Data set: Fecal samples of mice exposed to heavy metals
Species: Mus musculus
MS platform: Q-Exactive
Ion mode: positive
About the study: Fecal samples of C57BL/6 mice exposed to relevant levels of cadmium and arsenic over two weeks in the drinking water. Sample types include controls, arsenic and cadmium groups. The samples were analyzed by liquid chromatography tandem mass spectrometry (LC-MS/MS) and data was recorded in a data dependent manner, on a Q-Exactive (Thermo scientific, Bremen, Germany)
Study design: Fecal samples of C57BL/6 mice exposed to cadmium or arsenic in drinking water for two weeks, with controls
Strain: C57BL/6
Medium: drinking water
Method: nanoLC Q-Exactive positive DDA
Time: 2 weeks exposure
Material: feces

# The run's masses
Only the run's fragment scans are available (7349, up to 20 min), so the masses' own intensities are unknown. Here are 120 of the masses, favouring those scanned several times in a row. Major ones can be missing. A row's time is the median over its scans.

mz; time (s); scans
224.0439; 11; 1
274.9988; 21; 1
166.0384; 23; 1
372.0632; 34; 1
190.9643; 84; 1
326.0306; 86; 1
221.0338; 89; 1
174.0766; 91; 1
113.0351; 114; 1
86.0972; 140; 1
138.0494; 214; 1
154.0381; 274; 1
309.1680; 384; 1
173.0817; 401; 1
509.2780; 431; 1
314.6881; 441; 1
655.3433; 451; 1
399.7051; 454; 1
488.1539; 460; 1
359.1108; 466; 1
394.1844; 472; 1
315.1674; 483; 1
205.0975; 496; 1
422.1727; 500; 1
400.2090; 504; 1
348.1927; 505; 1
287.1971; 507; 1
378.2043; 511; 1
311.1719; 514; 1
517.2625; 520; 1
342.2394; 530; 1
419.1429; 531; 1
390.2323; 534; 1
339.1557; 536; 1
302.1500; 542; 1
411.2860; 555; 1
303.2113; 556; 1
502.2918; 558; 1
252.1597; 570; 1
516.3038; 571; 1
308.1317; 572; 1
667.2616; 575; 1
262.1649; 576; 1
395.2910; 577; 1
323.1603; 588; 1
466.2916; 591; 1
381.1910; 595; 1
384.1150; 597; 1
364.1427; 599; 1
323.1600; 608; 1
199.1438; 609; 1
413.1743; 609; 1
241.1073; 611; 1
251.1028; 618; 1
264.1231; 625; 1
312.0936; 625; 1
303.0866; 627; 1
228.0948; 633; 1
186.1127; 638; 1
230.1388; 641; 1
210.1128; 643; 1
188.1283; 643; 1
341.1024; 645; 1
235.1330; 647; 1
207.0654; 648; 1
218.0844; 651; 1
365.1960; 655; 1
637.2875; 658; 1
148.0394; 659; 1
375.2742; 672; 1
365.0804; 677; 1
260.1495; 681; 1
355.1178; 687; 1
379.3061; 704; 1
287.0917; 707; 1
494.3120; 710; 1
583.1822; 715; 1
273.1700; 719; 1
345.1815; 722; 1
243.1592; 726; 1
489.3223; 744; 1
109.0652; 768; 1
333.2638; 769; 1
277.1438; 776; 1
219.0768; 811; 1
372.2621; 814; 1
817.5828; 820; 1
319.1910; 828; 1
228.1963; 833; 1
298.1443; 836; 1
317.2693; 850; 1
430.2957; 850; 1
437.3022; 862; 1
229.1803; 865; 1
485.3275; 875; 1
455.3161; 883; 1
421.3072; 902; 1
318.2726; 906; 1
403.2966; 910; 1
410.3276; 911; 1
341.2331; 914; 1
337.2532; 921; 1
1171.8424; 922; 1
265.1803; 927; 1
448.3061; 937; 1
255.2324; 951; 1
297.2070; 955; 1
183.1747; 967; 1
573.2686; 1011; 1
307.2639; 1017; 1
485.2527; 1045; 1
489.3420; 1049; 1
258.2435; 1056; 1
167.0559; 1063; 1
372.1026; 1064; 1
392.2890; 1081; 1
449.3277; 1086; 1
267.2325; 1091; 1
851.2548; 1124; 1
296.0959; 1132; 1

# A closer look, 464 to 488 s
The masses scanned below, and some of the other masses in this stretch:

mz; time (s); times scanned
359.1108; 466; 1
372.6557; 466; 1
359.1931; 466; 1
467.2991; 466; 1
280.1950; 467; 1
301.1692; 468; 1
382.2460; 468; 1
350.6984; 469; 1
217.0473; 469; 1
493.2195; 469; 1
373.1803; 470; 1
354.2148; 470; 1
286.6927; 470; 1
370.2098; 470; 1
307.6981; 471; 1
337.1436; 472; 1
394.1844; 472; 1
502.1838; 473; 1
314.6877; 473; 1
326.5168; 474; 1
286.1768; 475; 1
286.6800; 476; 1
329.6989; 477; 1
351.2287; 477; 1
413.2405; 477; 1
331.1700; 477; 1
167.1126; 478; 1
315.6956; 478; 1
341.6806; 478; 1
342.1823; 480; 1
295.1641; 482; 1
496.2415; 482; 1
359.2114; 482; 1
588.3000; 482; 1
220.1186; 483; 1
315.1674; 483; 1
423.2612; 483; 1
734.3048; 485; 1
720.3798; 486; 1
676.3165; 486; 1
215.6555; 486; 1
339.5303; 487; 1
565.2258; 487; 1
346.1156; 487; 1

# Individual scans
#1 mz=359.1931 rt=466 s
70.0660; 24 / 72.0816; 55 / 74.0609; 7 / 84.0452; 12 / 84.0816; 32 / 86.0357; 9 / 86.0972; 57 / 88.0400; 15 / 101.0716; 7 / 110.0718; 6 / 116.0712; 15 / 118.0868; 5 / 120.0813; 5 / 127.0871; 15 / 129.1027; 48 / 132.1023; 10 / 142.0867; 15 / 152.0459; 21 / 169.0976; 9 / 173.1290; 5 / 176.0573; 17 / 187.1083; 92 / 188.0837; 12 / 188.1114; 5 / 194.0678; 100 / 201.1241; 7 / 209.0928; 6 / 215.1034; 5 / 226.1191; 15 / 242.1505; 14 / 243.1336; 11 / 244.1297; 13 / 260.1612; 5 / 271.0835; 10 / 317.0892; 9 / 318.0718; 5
By mass alone: 152.0459 C6H6N3O2+, 120.0813 C8H10N+, 118.0868 C5H12NO2+, 116.0712 C5H10NO2+, 110.0718 C5H8N3+, 101.0716 C4H9N2O+, 88.0400 C3H6NO2+, 86.0972 C5H12N+, 84.0816 C5H10N+, 84.0452 C4H6NO+, 74.0609 C3H8NO+, 72.0816 C4H10N+, 70.0660 C4H8N+. Possible markers: 86.0972 (leucine or isoleucine immonium), 84.0816 (lysine or pipecolate immonium), 70.0660 (proline immonium).

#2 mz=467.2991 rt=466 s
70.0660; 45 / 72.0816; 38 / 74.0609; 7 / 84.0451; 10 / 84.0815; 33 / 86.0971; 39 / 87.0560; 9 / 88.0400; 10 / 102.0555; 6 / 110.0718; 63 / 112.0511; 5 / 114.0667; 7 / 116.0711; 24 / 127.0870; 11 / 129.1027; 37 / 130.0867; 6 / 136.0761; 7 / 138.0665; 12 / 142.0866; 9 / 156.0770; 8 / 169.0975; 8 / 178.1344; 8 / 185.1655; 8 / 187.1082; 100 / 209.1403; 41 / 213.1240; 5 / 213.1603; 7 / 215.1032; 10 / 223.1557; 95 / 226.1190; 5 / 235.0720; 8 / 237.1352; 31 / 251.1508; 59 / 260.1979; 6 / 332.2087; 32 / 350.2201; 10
Likely formula C22H38N6O5 ([M+H]+, ion C22H39N6O5+).
Assigned peaks: 350.2201: C17H28N5O3+; 332.2087: C17H26N5O2+; 260.1979: C12H26N3O3+; 251.1508: C12H19N4O2+; 237.1352: C11H17N4O2+; 235.0720: C11H11N2O4+; 226.1190: C10H16N3O3+; 215.1032: C9H15N2O4+; 213.1603: C11H21N2O2+; 213.1240: C10H17N2O3+; 187.1082: C8H15N2O3+; 185.1655: C10H21N2O+; 178.1344: C10H16N3+; 169.0975: C8H13N2O2+; 156.0770: C6H10N3O2+; 142.0866: C7H12NO2+; 138.0665: C6H8N3O+; 136.0761: C8H10NO+; 130.0867: C6H12NO2+; 129.1027: C6H13N2O+; 127.0870: C6H11N2O+; 116.0711: C5H10NO2+; 114.0667: C4H8N3O+; 112.0511: C4H6N3O+; 110.0718: C5H8N3+; 102.0555: C4H8NO2+; 88.0400: C3H6NO2+; 87.0560: C3H7N2O+; 86.0971: C5H12N+; 84.0815: C5H10N+; 84.0451: C4H6NO+; 74.0609: C3H8NO+; 72.0816: C4H10N+; 70.0660: C4H8N+

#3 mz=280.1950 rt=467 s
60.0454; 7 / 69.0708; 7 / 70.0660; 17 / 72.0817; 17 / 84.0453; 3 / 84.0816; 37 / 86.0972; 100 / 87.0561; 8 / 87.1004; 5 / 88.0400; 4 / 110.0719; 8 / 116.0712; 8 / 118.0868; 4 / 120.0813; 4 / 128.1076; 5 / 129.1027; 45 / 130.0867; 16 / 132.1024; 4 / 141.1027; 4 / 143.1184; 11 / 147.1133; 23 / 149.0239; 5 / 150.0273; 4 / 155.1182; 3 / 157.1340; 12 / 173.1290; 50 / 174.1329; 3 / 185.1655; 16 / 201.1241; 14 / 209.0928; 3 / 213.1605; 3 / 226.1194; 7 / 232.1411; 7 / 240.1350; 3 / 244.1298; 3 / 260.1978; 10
By mass alone: 86.0972 C5H12N+, 72.0817 C4H10N+, 70.0660 C4H8N+, 69.0708 C5H9+, 60.0454 C2H6NO+. Possible markers: 86.0972 (leucine or isoleucine immonium), 70.0660 (proline immonium).

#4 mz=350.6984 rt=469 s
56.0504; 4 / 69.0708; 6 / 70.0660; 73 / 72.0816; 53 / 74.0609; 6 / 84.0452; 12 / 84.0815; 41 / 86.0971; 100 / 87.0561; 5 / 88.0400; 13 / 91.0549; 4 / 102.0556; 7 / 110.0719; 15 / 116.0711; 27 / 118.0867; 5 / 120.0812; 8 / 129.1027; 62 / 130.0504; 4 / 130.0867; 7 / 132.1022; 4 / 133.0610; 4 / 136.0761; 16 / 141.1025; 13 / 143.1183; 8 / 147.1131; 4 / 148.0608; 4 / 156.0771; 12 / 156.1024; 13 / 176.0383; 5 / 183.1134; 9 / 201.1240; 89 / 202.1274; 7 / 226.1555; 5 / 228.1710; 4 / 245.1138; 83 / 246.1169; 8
By mass alone: 120.0812 C8H10N+, 116.0711 C5H10NO2+, 102.0556 C4H8NO2+, 88.0400 C3H6NO2+, 87.0561 C3H7N2O+, 86.0971 C5H12N+, 84.0815 C5H10N+, 84.0452 C4H6NO+, 74.0609 C3H8NO+, 72.0816 C4H10N+, 70.0660 C4H8N+, 69.0708 C5H9+. Possible markers: 86.0971 (leucine or isoleucine immonium), 84.0815 (lysine or pipecolate immonium), 70.0660 (proline immonium).

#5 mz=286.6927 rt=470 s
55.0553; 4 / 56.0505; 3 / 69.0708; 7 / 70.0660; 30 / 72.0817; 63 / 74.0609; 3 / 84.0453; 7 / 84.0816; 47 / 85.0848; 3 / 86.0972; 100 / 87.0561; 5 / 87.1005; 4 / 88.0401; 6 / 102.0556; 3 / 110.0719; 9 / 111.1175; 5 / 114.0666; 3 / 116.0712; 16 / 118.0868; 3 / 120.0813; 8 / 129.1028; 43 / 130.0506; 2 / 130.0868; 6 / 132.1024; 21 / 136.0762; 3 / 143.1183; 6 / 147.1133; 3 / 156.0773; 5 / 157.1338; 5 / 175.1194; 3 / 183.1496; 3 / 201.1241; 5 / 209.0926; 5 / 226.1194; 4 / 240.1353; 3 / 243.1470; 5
By mass alone: 86.0972 C5H12N+, 84.0816 C5H10N+, 84.0453 C4H6NO+, 72.0817 C4H10N+, 70.0660 C4H8N+, 69.0708 C5H9+. Possible markers: 86.0972 (leucine or isoleucine immonium), 84.0816 (lysine or pipecolate immonium), 70.0660 (proline immonium).

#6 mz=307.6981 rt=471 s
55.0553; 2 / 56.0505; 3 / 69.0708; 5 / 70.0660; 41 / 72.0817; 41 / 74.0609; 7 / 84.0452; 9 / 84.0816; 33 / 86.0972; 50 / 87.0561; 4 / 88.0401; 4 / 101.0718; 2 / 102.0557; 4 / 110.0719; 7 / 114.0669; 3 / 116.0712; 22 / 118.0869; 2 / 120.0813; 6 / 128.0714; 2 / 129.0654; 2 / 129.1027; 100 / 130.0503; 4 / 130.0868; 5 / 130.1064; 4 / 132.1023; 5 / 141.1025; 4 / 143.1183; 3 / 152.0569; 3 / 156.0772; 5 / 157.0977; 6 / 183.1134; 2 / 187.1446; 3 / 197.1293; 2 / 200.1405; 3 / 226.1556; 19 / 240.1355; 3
By mass alone: 86.0972 C5H12N+, 84.0816 C5H10N+, 84.0452 C4H6NO+, 74.0609 C3H8NO+, 72.0817 C4H10N+, 70.0660 C4H8N+, 69.0708 C5H9+. Possible markers: 86.0972 (leucine or isoleucine immonium), 84.0816 (lysine or pipecolate immonium), 70.0660 (proline immonium).

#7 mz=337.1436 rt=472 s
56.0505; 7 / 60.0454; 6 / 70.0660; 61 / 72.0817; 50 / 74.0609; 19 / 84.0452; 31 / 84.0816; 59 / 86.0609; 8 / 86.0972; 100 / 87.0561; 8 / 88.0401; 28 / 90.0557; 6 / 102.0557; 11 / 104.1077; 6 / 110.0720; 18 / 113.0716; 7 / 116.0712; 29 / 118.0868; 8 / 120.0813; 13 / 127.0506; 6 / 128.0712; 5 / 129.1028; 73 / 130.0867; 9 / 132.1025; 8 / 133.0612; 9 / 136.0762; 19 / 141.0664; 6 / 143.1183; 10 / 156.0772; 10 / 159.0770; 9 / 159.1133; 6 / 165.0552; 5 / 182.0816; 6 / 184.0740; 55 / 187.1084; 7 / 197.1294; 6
By mass alone: 159.0770 C6H11N2O3+, 156.0772 C6H10N3O2+, 141.0664 C6H9N2O2+, 128.0712 C6H10NO2+, 127.0506 C5H7N2O2+, 120.0813 C8H10N+, 118.0868 C5H12NO2+, 116.0712 C5H10NO2+, 113.0716 C5H9N2O+, 104.1077 C5H14NO+, 102.0557 C4H8NO2+, 90.0557 C3H8NO2+, 88.0401 C3H6NO2+, 87.0561 C3H7N2O+, 86.0972 C5H12N+, 86.0609 C4H8NO+, 84.0816 C5H10N+, 84.0452 C4H6NO+, 74.0609 C3H8NO+, 72.0817 C4H10N+, 70.0660 C4H8N+, 60.0454 C2H6NO+, 56.0505 C3H6N+. Possible markers: 84.0816 (lysine or pipecolate immonium), 84.0452 (glutamate or glutamine fragment), 70.0660 (proline immonium). Formula candidates: C13H25N2O6S+ 0.19.

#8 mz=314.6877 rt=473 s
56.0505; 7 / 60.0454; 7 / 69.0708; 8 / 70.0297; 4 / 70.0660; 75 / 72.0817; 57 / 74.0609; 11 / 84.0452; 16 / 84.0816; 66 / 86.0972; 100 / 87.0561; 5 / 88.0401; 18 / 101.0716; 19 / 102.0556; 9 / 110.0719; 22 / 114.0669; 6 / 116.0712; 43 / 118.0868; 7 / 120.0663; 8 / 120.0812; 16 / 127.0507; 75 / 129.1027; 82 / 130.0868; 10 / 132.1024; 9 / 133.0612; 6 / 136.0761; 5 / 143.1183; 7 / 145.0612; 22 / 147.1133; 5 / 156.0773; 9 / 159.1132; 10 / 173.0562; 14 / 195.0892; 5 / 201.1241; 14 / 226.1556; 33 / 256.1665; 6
By mass alone: 102.0556 C4H8NO2+, 101.0716 C4H9N2O+, 88.0401 C3H6NO2+, 86.0972 C5H12N+, 84.0816 C5H10N+, 84.0452 C4H6NO+, 74.0609 C3H8NO+, 72.0817 C4H10N+, 70.0660 C4H8N+, 69.0708 C5H9+, 60.0454 C2H6NO+, 56.0505 C3H6N+. Possible markers: 86.0972 (leucine or isoleucine immonium), 84.0816 (lysine or pipecolate immonium), 84.0452 (glutamate or glutamine fragment).

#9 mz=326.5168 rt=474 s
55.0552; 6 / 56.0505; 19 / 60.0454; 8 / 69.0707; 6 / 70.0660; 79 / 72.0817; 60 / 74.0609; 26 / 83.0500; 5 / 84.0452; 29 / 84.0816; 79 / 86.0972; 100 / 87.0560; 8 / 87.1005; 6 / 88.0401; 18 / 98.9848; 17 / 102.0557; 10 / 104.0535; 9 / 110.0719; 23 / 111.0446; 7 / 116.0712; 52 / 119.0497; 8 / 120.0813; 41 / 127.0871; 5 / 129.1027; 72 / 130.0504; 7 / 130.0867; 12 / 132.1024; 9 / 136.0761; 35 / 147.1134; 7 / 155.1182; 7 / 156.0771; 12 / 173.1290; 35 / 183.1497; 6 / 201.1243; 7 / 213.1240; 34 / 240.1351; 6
By mass alone: 120.0813 C8H10N+, 116.0712 C5H10NO2+, 111.0446 C6H7O2+, 102.0557 C4H8NO2+, 88.0401 C3H6NO2+, 87.0560 C3H7N2O+, 86.0972 C5H12N+, 84.0816 C5H10N+, 84.0452 C4H6NO+, 83.0500 C5H7O+, 74.0609 C3H8NO+, 72.0817 C4H10N+, 70.0660 C4H8N+, 69.0707 C5H9+, 60.0454 C2H6NO+, 56.0505 C3H6N+, 55.0552 C4H7+. Possible markers: 120.0813 (phenylalanine immonium), 86.0972 (leucine or isoleucine immonium), 84.0816 (lysine or pipecolate immonium).

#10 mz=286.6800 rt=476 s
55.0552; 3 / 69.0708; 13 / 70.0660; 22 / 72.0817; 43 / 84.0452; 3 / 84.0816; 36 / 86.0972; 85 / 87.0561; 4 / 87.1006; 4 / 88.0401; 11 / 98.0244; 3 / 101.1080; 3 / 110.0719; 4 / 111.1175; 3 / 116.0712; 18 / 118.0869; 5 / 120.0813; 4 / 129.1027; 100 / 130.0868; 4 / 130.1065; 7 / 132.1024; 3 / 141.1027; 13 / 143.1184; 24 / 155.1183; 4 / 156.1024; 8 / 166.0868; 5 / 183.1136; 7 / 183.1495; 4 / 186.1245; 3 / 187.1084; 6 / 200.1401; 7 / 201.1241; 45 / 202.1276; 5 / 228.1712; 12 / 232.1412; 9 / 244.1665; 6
By mass alone: 86.0972 C5H12N+, 84.0816 C5H10N+, 72.0817 C4H10N+, 70.0660 C4H8N+, 69.0708 C5H9+. Possible markers: 86.0972 (leucine or isoleucine immonium), 84.0816 (lysine or pipecolate immonium), 70.0660 (proline immonium).

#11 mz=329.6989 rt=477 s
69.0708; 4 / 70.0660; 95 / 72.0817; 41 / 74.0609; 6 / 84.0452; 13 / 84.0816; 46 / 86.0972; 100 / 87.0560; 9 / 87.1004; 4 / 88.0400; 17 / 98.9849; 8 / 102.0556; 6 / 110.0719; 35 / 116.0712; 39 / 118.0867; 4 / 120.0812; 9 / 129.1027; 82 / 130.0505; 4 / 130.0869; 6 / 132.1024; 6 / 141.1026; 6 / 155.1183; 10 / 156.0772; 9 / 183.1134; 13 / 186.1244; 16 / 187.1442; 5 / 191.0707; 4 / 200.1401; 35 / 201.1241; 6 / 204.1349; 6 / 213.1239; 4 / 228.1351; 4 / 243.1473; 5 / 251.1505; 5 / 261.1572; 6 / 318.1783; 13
By mass alone: 120.0812 C8H10N+, 116.0712 C5H10NO2+, 110.0719 C5H8N3+, 102.0556 C4H8NO2+, 88.0400 C3H6NO2+, 87.0560 C3H7N2O+, 86.0972 C5H12N+, 84.0816 C5H10N+, 84.0452 C4H6NO+, 74.0609 C3H8NO+, 72.0817 C4H10N+, 70.0660 C4H8N+. Possible markers: 110.0719 (histidine immonium), 86.0972 (leucine or isoleucine immonium), 84.0816 (lysine or pipecolate immonium).

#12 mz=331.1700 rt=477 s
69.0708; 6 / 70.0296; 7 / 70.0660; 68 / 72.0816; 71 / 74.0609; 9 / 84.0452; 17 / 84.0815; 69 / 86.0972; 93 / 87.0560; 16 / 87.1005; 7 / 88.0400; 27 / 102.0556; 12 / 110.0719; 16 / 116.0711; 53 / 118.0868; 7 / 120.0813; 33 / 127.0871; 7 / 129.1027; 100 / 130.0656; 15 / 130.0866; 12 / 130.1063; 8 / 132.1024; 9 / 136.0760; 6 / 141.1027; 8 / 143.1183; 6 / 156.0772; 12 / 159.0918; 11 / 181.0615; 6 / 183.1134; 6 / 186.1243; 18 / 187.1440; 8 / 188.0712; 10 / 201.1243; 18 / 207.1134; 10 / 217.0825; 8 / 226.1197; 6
By mass alone: 159.0918 C10H11N2+, 130.0656 C9H8N+, 120.0813 C8H10N+, 118.0868 C5H12NO2+, 116.0711 C5H10NO2+, 102.0556 C4H8NO2+, 88.0400 C3H6NO2+, 87.0560 C3H7N2O+, 86.0972 C5H12N+, 84.0815 C5H10N+, 84.0452 C4H6NO+, 74.0609 C3H8NO+, 72.0816 C4H10N+, 70.0660 C4H8N+, 70.0296 C3H4NO+, 69.0708 C5H9+. Possible markers: 120.0813 (phenylalanine immonium), 86.0972 (leucine or isoleucine immonium), 84.0815 (lysine or pipecolate immonium).

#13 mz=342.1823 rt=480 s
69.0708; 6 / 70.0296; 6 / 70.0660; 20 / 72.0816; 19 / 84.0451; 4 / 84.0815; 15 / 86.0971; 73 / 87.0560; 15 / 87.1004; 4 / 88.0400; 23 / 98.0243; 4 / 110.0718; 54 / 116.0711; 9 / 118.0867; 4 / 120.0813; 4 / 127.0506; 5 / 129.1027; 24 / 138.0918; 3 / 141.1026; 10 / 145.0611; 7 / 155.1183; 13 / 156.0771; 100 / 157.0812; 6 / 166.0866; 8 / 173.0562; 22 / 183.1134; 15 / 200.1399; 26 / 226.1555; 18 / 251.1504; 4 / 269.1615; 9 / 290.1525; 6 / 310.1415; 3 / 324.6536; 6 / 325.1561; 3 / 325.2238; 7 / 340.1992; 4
C19H24N3O3+ fits the precursor's mass; [M+H]+ of C19H23N3O3. Structure not assigned.
Assigned peaks: 290.1525: C15H20N3O3+ loss of C4H4; 226.1555: C11H20N3O2+; 200.1399: C9H18N3O2+; 183.1134: C9H15N2O2+; 166.0866: C9H12NO2+; 156.0771: C6H10N3O2+; 155.1183: C8H15N2O+; 145.0611: C5H9N2O3+; 141.1026: C7H13N2O+; 129.1027: C6H13N2O+; 127.0506: C5H7N2O2+; 120.0813: C8H10N+; 118.0867: C5H12NO2+; 116.0711: C5H10NO2+; 110.0718: C5H8N3+; 88.0400: C3H6NO2+; 87.0560: C3H7N2O+; 86.0971: C5H12N+; 84.0815: C5H10N+; 84.0451: C4H6NO+; 72.0816: C4H10N+; 70.0660: C4H8N+; 70.0296: C3H4NO+; 69.0708: C5H9+

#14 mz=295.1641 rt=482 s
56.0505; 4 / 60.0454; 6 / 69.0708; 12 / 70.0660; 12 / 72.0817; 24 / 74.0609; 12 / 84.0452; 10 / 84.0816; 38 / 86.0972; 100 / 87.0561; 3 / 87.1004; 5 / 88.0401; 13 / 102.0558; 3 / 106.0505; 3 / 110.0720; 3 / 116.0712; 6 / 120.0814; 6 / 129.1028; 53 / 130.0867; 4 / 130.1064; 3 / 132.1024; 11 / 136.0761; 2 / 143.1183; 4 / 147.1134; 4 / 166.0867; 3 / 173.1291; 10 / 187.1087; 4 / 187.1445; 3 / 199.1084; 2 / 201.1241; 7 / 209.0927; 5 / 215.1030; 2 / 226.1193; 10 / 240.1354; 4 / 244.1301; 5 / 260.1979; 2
By mass alone: 120.0814 C8H10N+, 116.0712 C5H10NO2+, 88.0401 C3H6NO2+, 86.0972 C5H12N+, 84.0816 C5H10N+, 84.0452 C4H6NO+, 74.0609 C3H8NO+, 72.0817 C4H10N+, 70.0660 C4H8N+, 69.0708 C5H9+, 60.0454 C2H6NO+. Possible markers: 86.0972 (leucine or isoleucine immonium), 84.0816 (lysine or pipecolate immonium).

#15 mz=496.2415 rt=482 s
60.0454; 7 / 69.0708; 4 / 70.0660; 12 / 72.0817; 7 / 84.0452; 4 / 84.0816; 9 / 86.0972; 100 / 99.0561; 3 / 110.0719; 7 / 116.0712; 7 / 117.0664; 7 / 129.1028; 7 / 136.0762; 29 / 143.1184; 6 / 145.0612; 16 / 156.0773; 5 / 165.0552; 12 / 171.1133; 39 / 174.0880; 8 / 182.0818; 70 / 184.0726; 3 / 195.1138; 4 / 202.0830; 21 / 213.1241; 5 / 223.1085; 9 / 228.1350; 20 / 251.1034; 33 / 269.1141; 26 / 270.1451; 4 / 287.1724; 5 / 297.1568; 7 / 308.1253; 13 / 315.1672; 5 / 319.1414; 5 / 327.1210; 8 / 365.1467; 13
Likely formula C22H33N5O8 ([M+H]+, ion C22H34N5O8+). Likely class: Polypeptides.
Candidates for C22H33N5O8 [M+H]+, with the chance of each: CCC(C)C(N)C(=O)NCC(=O)NCC(=O)NC(CO)C(=O)NC(Cc1ccc(O)cc1)C(=O)O (in silico) 11%; not listed 89%
Assigned peaks: 365.1467: C16H21N4O6+; 327.1210: C14H19N2O7+; 315.1672: C13H23N4O5+; 308.1253: C14H18N3O5+; 287.1724: C12H23N4O4+; 269.1141: C12H17N2O5+; 251.1034: C12H15N2O4+; 228.1350: C10H18N3O3+; 223.1085: C11H15N2O3+; 213.1241: C10H17N2O3+; 202.0830: C7H12N3O4+; 195.1138: C10H15N2O2+; 182.0818: C9H12NO3+; 174.0880: C6H12N3O3+; 171.1133: C8H15N2O2+; 165.0552: C9H9O3+; 156.0773: C6H10N3O2+; 145.0612: C5H9N2O3+; 143.1184: C7H15N2O+; 136.0762: C8H10NO+; 129.1028: C6H13N2O+; 117.0664: C4H9N2O2+; 116.0712: C5H10NO2+; 110.0719: C5H8N3+; 86.0972: C5H12N+; 84.0816: C5H10N+; 72.0817: C4H10N+; 70.0660: C4H8N+; 60.0454: C2H6NO+

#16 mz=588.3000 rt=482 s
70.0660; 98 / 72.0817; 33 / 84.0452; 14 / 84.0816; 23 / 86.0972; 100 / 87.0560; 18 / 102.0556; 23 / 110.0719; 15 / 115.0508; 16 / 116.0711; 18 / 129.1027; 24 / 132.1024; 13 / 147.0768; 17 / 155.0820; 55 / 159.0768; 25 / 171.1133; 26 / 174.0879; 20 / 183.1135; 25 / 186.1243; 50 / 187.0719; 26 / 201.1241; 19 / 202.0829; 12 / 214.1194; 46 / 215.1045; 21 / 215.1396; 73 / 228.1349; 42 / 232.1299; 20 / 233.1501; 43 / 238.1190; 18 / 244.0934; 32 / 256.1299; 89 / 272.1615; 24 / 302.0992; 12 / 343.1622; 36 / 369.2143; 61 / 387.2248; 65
Likely formula C24H41N7O10 ([M+H]+, ion C24H42N7O10+). A better scan would help confirm this.
Assigned peaks: 272.1615: C12H22N3O4+; 256.1299: C11H18N3O4+; 244.0934: C9H14N3O5+; 238.1190: C11H16N3O3+; 233.1501: C10H21N2O4+; 232.1299: C9H18N3O4+; 228.1349: C10H18N3O3+; 215.1396: C10H19N2O3+; 214.1194: C9H16N3O3+; 202.0829: C7H12N3O4+; 201.1241: C9H17N2O3+; 187.0719: C7H11N2O4+; 186.1243: C8H16N3O2+; 183.1135: C9H15N2O2+; 174.0879: C6H12N3O3+; 171.1133: C8H15N2O2+; 159.0768: C6H11N2O3+; 155.0820: C7H11N2O2+; 147.0768: C5H11N2O3+; 132.1024: C6H14NO2+; 129.1027: C6H13N2O+; 116.0711: C5H10NO2+; 115.0508: C4H7N2O2+; 110.0719: C5H8N3+; 102.0556: C4H8NO2+; 87.0560: C3H7N2O+; 86.0972: C5H12N+; 84.0816: C5H10N+; 84.0452: C4H6NO+; 72.0817: C4H10N+; 70.0660: C4H8N+

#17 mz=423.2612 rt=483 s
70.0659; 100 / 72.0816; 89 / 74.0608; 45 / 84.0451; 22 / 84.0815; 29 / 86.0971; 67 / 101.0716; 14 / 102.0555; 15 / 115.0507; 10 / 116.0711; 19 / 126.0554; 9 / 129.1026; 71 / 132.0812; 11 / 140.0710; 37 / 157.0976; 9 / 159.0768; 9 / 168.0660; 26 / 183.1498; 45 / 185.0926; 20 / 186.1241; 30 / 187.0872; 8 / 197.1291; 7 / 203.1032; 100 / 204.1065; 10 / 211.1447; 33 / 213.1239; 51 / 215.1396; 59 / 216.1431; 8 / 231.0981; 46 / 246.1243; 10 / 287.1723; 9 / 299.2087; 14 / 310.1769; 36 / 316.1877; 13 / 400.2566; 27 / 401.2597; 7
Tentatively CC(C)CC(NC(=O)C1CCCN1C(=O)C1CCCN1)C(=O)N1CCCC1C(=O)O or a related isomer (C21H34N4O5, [M+H]+). Likely class: Polypeptides.
Assigned peaks: 316.1877: C14H26N3O5+; 310.1769: C15H24N3O4+; 299.2087: C14H27N4O3+; 287.1723: C12H23N4O4+; 246.1243: C13H16N3O2+; 231.0981: C9H15N2O5+; 215.1396: C10H19N2O3+; 213.1239: C10H17N2O3+; 211.1447: C11H19N2O2+; 203.1032: C8H15N2O4+; 197.1291: C10H17N2O2+; 187.0872: C11H11N2O+; 186.1241: C8H16N3O2+; 185.0926: C8H13N2O3+; 183.1498: C10H19N2O+; 168.0660: C8H10NO3+; 159.0768: C6H11N2O3+; 157.0976: C7H13N2O2+; 140.0710: C7H10NO2+; 132.0812: C9H10N+; 129.1026: C6H13N2O+; 126.0554: C6H8NO2+; 116.0711: C5H10NO2+; 115.0507: C4H7N2O2+; 102.0555: C4H8NO2+; 101.0716: C4H9N2O+; 86.0971: C5H12N+; 84.0815: C5H10N+; 84.0451: C4H6NO+; 74.0608: C3H8NO+; 72.0816: C4H10N+; 70.0659: C4H8N+

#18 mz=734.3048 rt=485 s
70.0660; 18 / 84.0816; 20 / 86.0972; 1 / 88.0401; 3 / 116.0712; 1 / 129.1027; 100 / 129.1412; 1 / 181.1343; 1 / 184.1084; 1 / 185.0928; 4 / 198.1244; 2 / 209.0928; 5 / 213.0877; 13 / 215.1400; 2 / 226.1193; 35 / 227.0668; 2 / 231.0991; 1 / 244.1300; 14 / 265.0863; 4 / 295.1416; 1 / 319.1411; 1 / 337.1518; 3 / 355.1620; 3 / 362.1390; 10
Composition C29H48N7O13S+; not identified further.
Assigned peaks: 244.1300: C10H18N3O4+; 226.1193: C10H16N3O3+; 213.0877: C9H13N2O4+; 209.0928: C10H13N2O3+; 185.0928: C8H13N2O3+; 129.1027: C6H13N2O+; 84.0816: C5H10N+; 70.0660: C4H8N+

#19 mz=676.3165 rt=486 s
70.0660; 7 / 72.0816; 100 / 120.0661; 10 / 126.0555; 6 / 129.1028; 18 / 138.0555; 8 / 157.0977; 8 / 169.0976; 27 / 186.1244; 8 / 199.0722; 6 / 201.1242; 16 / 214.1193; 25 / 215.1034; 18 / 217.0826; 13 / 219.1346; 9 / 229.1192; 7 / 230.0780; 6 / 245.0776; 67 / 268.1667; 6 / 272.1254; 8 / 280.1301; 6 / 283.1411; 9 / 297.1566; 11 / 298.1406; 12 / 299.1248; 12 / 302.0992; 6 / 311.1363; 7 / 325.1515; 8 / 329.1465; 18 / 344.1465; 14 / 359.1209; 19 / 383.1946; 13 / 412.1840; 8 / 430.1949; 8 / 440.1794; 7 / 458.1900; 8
Likely formula C27H45N7O13 ([M+H]+, ion C27H46N7O13+).
Assigned peaks: 299.1248: C13H19N2O6+; 298.1406: C13H20N3O5+; 280.1301: C13H18N3O4+; 268.1667: C13H22N3O3+; 245.0776: C9H13N2O6+; 230.0780: C8H12N3O5+; 229.1192: C10H17N2O4+; 219.1346: C9H19N2O4+; 217.0826: C8H13N2O5+; 215.1034: C9H15N2O4+; 214.1193: C9H16N3O3+; 201.1242: C9H17N2O3+; 199.0722: C8H11N2O4+; 186.1244: C8H16N3O2+; 169.0976: C8H13N2O2+; 157.0977: C7H13N2O2+; 138.0555: C7H8NO2+; 129.1028: C6H13N2O+; 126.0555: C6H8NO2+; 120.0661: C4H10NO3+; 72.0816: C4H10N+; 70.0660: C4H8N+

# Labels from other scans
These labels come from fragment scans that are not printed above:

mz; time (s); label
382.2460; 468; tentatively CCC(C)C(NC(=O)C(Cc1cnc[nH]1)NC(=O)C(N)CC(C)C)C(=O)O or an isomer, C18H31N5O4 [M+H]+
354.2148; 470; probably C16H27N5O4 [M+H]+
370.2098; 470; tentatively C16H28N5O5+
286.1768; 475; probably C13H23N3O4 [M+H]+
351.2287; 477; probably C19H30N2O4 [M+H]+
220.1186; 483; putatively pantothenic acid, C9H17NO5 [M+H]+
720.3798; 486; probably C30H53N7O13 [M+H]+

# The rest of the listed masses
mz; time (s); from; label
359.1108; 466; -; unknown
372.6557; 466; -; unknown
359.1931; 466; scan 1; unknown
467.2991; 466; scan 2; probably C22H38N6O5 [M+H]+
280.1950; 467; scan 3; unknown
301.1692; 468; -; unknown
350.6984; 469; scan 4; unknown
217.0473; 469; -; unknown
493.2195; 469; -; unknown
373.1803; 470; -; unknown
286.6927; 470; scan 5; unknown
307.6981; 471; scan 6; unknown
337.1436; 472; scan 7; unknown
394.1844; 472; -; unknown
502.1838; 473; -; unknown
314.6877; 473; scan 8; unknown
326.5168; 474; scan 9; unknown
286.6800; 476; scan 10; unknown
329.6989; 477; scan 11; unknown
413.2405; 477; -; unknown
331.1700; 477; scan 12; unknown
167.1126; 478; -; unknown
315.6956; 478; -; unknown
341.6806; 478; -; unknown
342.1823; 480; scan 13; probably C19H23N3O3 [M+H]+
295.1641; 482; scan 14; unknown
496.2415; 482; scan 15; probably C22H33N5O8 [M+H]+
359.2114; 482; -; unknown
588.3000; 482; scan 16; probably C24H41N7O10 [M+H]+
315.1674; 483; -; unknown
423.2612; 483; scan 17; tentatively CC(C)CC(NC(=O)C1CCCN1C(=O)C1CCCN1)C(=O)N1CCCC1C(=O)O or an isomer, C21H34N4O5 [M+H]+
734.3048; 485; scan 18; C29H48N7O13S+
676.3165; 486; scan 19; probably C27H45N7O13 [M+H]+
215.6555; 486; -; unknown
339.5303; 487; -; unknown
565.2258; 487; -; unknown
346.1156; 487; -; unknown